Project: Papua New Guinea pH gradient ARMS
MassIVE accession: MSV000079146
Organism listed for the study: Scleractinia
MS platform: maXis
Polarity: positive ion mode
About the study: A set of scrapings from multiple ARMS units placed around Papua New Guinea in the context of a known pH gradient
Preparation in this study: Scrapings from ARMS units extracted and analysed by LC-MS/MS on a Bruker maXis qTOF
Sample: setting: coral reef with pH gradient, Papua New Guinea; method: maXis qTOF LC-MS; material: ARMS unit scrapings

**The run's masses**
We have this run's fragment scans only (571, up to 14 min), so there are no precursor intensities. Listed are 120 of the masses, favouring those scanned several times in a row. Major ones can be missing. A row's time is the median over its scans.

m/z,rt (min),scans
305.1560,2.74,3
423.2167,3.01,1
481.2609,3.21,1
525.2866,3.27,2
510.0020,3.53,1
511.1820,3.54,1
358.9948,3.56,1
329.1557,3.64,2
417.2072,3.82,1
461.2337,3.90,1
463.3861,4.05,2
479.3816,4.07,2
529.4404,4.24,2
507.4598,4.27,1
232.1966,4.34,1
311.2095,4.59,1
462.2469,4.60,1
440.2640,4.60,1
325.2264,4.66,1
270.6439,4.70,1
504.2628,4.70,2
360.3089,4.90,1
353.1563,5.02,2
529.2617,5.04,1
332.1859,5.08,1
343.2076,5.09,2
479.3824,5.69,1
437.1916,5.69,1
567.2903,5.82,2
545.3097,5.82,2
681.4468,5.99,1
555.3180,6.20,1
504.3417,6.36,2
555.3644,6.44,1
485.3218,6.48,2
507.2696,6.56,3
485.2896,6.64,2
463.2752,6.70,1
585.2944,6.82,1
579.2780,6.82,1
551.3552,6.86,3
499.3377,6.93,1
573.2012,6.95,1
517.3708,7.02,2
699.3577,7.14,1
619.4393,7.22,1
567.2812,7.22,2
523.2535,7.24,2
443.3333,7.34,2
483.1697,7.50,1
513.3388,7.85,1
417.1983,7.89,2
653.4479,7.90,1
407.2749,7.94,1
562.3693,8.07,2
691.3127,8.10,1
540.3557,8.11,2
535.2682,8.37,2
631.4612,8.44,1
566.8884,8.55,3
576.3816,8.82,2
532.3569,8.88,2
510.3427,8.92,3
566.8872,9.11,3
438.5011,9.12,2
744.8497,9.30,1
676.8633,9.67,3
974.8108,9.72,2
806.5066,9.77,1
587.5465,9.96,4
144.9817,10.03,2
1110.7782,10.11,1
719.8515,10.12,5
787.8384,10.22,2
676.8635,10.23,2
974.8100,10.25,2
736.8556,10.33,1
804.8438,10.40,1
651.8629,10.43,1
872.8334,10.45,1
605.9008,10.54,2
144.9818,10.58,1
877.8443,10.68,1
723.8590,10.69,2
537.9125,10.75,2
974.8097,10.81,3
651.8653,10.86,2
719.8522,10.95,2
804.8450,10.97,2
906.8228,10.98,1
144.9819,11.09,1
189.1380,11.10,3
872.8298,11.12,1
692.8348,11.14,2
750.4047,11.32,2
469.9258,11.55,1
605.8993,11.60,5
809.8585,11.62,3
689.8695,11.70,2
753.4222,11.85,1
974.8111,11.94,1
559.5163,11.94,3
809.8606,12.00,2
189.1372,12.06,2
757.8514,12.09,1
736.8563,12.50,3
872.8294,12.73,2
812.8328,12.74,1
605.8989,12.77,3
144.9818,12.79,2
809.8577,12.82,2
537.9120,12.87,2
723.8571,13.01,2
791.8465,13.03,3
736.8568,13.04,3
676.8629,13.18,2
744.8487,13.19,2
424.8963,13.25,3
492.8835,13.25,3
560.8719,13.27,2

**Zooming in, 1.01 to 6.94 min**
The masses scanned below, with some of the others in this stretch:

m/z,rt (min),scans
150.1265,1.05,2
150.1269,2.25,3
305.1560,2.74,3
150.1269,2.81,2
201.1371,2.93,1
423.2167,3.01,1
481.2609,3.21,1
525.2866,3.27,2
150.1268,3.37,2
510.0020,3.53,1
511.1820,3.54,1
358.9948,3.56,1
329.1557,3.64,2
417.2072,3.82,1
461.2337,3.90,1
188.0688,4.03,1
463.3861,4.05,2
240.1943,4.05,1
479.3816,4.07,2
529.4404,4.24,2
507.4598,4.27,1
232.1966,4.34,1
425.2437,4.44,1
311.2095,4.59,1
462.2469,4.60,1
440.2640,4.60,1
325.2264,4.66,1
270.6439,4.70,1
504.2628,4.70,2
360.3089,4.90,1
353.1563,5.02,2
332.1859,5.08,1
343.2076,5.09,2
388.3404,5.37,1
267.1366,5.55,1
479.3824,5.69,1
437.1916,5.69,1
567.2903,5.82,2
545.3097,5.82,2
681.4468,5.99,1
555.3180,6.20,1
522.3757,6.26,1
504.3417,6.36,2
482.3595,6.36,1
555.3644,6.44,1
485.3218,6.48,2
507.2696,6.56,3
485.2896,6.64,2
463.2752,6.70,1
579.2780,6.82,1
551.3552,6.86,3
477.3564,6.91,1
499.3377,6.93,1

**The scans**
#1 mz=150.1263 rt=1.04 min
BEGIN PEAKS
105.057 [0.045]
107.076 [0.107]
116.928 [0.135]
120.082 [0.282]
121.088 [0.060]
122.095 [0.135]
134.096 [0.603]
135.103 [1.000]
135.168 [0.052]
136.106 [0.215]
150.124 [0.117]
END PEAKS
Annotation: Precursor loses C2H4 to 122.095. Tentative composition C10H16N+. A better scan would help confirm this. Confidence 0.84.

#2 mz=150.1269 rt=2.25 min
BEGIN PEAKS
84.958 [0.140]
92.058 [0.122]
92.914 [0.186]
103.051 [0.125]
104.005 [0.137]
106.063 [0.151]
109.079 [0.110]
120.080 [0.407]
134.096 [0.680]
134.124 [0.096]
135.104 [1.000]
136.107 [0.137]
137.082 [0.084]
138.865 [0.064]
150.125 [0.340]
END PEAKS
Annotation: Tentative composition C10H16N+. A better scan would help confirm this. Confidence 0.79.

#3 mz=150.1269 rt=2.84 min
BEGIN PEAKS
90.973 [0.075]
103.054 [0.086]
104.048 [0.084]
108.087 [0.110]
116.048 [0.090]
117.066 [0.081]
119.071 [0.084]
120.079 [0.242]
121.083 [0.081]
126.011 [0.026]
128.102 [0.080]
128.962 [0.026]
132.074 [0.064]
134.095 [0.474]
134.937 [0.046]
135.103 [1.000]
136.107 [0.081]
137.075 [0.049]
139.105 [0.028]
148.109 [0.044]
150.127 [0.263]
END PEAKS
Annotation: Tentative composition C10H16N+. A better scan would help confirm this. Confidence 0.87.

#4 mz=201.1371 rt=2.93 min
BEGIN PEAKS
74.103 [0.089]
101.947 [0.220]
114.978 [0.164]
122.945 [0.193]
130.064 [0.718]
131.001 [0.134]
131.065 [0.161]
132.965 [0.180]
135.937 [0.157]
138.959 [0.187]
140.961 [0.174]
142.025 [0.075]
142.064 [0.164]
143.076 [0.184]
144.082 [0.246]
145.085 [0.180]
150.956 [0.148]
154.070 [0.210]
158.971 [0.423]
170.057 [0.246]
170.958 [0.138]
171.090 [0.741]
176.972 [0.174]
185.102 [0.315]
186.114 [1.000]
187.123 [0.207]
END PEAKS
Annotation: Precursor loses C3H9N to 142.064. Tentative composition C13H17N2+. A better scan would help confirm this. Some main peaks are unassigned, so the spectrum may be mixed.

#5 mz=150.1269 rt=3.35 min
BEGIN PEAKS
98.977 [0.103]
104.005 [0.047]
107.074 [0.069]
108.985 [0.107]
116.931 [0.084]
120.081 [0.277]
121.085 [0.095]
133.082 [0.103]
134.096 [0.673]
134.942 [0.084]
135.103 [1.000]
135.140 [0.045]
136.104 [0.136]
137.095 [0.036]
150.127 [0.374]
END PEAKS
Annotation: Tentative composition C10H16N+. A better scan would help confirm this. Confidence 0.89.

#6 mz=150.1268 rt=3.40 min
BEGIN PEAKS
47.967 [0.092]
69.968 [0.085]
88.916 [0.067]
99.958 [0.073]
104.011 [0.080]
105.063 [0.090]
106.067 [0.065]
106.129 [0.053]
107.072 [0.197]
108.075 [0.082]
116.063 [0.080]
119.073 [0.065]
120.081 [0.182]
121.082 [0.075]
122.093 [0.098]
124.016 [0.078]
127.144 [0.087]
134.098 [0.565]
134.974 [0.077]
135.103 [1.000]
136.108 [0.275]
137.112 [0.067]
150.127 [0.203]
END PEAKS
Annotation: Tentative composition C10H16N+. A better scan would help confirm this. Confidence 0.78.

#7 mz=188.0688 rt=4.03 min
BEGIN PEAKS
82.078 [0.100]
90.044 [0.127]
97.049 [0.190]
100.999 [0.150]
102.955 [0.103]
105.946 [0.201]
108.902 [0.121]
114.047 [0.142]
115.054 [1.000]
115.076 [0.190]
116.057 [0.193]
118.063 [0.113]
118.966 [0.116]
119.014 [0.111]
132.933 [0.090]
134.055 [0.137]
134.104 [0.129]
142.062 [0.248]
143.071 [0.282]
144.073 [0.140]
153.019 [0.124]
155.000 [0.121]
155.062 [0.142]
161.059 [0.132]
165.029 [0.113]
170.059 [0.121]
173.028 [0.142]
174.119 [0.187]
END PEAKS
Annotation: Precursor loses CH2O2 to 142.062. Peaks explained: 170.059 C11H8NO+, 161.059 C10H9O2+, 118.063 C8H8N+, 115.054 C9H7+. Tentative composition C11H10NO2+. Some main peaks are unassigned, so the spectrum may be mixed.

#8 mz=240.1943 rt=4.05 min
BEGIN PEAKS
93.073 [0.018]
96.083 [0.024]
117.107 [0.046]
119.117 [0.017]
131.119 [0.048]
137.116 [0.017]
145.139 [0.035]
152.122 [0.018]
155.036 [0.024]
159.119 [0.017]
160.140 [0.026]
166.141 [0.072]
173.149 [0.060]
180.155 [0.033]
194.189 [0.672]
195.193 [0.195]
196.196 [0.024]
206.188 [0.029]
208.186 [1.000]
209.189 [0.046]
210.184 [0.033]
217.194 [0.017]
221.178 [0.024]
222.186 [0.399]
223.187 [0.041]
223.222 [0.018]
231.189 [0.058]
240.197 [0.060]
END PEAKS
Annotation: Precursor loses CH2O2 to 194.189. Fragments: 222.186 C14H24NO+, 194.189 C13H24N+. Tentative composition C14H26NO2+. Some main peaks are unassigned, so the spectrum may be mixed.

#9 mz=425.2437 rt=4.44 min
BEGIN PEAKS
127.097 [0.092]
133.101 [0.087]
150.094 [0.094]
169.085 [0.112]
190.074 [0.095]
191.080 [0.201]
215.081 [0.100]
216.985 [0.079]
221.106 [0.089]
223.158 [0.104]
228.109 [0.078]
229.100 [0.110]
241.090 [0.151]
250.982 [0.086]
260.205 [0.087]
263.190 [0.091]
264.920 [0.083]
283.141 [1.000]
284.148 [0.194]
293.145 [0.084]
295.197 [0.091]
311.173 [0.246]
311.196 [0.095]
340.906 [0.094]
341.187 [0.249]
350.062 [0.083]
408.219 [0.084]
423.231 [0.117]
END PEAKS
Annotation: Likely formula C25H32N2O4 ([M+H]+, ion C25H33N2O4+). A better scan would help confirm this. Confidence 0.84.

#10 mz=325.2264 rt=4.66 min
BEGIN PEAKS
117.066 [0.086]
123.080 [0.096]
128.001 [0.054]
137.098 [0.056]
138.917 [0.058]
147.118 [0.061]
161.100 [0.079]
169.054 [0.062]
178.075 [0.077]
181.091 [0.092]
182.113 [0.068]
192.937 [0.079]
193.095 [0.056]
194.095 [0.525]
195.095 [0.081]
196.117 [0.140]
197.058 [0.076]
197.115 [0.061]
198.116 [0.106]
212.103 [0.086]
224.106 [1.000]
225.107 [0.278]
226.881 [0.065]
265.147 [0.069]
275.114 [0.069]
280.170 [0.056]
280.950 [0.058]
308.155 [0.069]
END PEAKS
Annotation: Tentative composition C21H29N2O+. Confidence 0.88.

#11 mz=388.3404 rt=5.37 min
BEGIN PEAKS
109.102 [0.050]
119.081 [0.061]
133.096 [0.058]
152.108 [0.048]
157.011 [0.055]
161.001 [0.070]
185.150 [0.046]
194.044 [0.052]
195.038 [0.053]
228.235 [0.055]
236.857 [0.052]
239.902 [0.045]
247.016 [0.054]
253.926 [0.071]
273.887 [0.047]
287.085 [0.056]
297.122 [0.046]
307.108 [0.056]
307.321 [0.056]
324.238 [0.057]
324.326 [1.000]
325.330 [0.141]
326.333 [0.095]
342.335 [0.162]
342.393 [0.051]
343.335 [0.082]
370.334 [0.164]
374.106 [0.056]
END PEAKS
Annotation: Precursor loses CH2O2 to 342.335. Assigned product ions: 370.334 C22H44NO3+, 324.326 C21H42NO+. Tentative composition C22H46NO4+. Confidence 0.60.

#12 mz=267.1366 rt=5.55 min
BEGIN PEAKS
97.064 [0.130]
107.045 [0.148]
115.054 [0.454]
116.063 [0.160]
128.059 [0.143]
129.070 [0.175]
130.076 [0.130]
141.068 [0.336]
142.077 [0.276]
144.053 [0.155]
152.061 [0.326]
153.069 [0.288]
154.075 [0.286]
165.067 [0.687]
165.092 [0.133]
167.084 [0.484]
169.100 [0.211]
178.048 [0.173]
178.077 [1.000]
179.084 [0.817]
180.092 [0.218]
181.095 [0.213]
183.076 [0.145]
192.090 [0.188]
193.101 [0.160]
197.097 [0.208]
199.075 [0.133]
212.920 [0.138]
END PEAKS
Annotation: Precursor loses C5H8 to 199.075. Fragment formulas: 179.084 C14H11+, 169.100 C13H13+, 167.084 C13H11+, 153.069 C12H9+, 141.068 C11H9+, 115.054 C9H7+. Tentative composition C18H19O2+. Confidence 0.76.

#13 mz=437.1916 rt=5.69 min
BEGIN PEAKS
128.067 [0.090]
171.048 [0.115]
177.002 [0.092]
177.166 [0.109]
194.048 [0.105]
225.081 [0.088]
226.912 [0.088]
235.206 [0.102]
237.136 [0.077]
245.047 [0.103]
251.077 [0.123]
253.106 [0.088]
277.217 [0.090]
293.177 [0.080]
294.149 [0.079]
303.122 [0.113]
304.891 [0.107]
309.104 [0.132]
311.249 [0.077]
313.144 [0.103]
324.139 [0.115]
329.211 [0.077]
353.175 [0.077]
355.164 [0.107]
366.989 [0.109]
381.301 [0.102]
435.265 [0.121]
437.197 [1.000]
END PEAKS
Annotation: Tentative composition C24H30NaO6+. Another ion of the same compound would help confirm this.

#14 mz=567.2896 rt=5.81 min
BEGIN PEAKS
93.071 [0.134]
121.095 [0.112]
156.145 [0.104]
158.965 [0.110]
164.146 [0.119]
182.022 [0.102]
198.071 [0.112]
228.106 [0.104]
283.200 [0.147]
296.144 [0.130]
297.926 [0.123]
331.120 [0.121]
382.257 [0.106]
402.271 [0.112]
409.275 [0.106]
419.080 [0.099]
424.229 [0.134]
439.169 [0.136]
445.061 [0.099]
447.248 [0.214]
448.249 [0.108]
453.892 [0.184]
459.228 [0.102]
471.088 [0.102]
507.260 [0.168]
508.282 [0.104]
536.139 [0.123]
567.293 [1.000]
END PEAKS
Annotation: Tentative composition C31H44NaO8+. A better scan would help confirm this.

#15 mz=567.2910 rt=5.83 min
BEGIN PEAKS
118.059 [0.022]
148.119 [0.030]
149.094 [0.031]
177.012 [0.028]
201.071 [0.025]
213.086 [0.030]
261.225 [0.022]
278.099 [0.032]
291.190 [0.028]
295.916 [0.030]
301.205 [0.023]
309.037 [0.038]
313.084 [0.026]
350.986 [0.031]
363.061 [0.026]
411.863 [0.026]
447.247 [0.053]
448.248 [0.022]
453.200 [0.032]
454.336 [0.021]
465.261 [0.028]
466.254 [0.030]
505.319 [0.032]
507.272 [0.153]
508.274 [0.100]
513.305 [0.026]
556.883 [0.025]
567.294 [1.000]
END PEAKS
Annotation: Precursor loses C2H4O2 to 507.272. Assigned ions: 291.190 C16H28NaO3+, 213.086 C12H14NaO2+. Tentative composition C31H44NaO8+. Confidence 0.58.

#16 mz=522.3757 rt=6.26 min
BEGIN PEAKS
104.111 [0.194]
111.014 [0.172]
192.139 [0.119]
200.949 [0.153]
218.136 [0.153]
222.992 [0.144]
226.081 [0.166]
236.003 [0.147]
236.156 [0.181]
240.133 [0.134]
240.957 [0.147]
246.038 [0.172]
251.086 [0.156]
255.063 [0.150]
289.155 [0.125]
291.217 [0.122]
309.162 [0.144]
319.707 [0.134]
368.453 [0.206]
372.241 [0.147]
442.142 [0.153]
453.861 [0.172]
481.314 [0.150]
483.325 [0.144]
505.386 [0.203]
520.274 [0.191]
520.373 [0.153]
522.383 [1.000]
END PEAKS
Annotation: Tentative composition C30H52NO6+. A better scan would help confirm this. Some main peaks are unassigned, so the spectrum may be mixed.

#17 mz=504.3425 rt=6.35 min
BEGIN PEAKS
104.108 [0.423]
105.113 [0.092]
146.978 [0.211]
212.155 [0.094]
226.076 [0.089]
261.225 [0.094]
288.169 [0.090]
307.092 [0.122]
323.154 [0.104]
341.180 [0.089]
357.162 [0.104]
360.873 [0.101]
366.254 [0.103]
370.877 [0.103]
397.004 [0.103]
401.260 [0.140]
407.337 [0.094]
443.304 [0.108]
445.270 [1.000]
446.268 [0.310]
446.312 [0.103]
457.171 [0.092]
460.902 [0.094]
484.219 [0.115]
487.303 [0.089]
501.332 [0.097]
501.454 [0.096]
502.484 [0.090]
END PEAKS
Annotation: Precursor loses C3H9N to 445.270. Assigned ions: 445.270 C21H43NaO6P+, 288.169 C12H28NNaO3P+, 104.108 C5H14NO+. Tentatively the lipid LPC O-16:0 (C24H52NO6P, [M+Na]+). Confidence 0.58.

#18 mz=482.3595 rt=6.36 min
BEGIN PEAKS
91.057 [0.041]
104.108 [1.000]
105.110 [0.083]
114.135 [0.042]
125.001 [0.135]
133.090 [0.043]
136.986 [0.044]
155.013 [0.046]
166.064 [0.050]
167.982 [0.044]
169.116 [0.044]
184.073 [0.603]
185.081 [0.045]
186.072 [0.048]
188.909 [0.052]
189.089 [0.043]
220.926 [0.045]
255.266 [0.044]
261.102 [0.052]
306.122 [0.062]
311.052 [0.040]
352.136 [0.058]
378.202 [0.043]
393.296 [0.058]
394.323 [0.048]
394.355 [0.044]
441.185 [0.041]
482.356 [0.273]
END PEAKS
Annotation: Elutes with scan 17, and together they fit one molecule, C24H52NO6P, as [M+Na]+ there and [M+H]+ here. Likely the lipid LPC O-16:0 (C24H52NO6P, [M+H]+). A better scan would help confirm this. Confidence 0.80.

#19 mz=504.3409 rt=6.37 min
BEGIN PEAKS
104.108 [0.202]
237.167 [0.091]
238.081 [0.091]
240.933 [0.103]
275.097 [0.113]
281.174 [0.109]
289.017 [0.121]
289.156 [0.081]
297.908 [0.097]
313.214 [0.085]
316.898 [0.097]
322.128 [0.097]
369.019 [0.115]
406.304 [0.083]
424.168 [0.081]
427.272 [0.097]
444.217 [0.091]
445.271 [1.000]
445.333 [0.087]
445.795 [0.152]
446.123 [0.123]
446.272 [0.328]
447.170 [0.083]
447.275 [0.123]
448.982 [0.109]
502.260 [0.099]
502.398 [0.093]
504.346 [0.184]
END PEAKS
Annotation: Appears at about the same time as scan 18, and the two masses fit one molecule, C24H52NO6P, as [M+H]+ there and [M+Na]+ here. Tentatively the lipid LPC O-16:0 (C24H52NO6P, [M+Na]+). A better scan would help confirm this. Confidence 0.52.

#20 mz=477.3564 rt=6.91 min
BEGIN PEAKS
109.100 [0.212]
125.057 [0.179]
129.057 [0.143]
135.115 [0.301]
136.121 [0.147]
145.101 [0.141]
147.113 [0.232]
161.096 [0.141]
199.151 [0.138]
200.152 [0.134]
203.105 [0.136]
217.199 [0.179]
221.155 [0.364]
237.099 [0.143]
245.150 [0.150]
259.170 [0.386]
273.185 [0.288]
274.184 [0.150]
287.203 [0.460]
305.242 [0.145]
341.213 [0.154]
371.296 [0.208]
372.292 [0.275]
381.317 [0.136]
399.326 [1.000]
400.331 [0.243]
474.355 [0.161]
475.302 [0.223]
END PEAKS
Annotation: Assigned product ions: 399.326 C27H43O2+, 287.203 C19H27O2+, 259.170 C17H23O2+. Tentative composition C29H49O5+. Confidence 0.82.
Candidates for C29H48O5 [M+H]+, with the chance of each: CC(=O)OCC(C)CCCC(C)C1CCC2C3CC(=O)C4(O)CC(O)CCC4(C)C3CCC12C: 6%; CCC1(C)CCCC2(C)C1CCC1(C)C2CC(OC(C)=O)C2(C)C3C(O)OC(C)C3C(O)CC12: 4%; none of these: 90%

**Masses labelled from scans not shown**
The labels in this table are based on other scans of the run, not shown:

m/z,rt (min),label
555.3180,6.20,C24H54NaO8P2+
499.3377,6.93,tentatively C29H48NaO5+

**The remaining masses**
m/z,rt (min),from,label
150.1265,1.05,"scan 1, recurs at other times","tentatively C10H16N+ (perhaps background, or a peak's tail)"
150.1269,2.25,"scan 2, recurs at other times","tentatively C10H16N+ (perhaps background, or a peak's tail)"
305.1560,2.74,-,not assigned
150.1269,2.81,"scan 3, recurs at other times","tentatively C10H16N+ (perhaps background, or a peak's tail)"
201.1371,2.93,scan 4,tentatively C13H17N2+ (the spectrum may be mixed)
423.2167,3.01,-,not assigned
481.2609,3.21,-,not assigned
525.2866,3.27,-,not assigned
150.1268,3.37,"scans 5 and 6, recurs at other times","tentatively C10H16N+ (perhaps background, or a peak's tail)"
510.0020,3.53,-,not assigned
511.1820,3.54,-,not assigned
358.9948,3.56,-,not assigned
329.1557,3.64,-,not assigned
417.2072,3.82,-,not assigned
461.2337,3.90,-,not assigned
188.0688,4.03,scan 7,tentatively C11H10NO2+ (the spectrum may be mixed)
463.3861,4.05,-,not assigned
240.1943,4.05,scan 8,tentatively C14H26NO2+ (the spectrum may be mixed)
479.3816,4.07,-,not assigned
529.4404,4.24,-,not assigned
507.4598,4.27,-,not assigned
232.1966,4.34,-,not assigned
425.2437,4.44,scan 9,probably C25H32N2O4 [M+H]+
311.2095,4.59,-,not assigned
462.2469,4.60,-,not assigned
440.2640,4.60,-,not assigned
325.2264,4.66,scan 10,tentatively C21H29N2O+
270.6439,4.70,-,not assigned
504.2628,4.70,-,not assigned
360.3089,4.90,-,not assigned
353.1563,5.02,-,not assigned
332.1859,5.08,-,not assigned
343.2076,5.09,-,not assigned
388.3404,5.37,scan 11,tentatively C22H46NO4+
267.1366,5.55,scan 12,tentatively C18H19O2+
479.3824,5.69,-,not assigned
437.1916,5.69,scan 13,tentatively C24H30NaO6+
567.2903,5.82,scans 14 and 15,tentatively C31H44NaO8+
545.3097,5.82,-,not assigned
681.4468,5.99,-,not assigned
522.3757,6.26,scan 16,tentatively C30H52NO6+ (the spectrum may be mixed)
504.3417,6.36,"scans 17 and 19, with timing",probably [M+Na]+ of the molecule that gives 482.3595 (likely LPC O-16:0)
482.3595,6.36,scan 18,"likely LPC O-16:0, C24H52NO6P [M+H]+"
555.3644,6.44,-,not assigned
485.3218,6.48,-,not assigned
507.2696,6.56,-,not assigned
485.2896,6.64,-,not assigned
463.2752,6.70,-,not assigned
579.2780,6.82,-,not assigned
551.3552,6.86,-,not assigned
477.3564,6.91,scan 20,tentatively C29H49O5+

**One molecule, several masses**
- At 6.36 min, 2 masses probably come from one molecule, likely LPC O-16:0 (C24H52NO6P): 482.3595 [M+H]+ and 504.3417 [M+Na]+.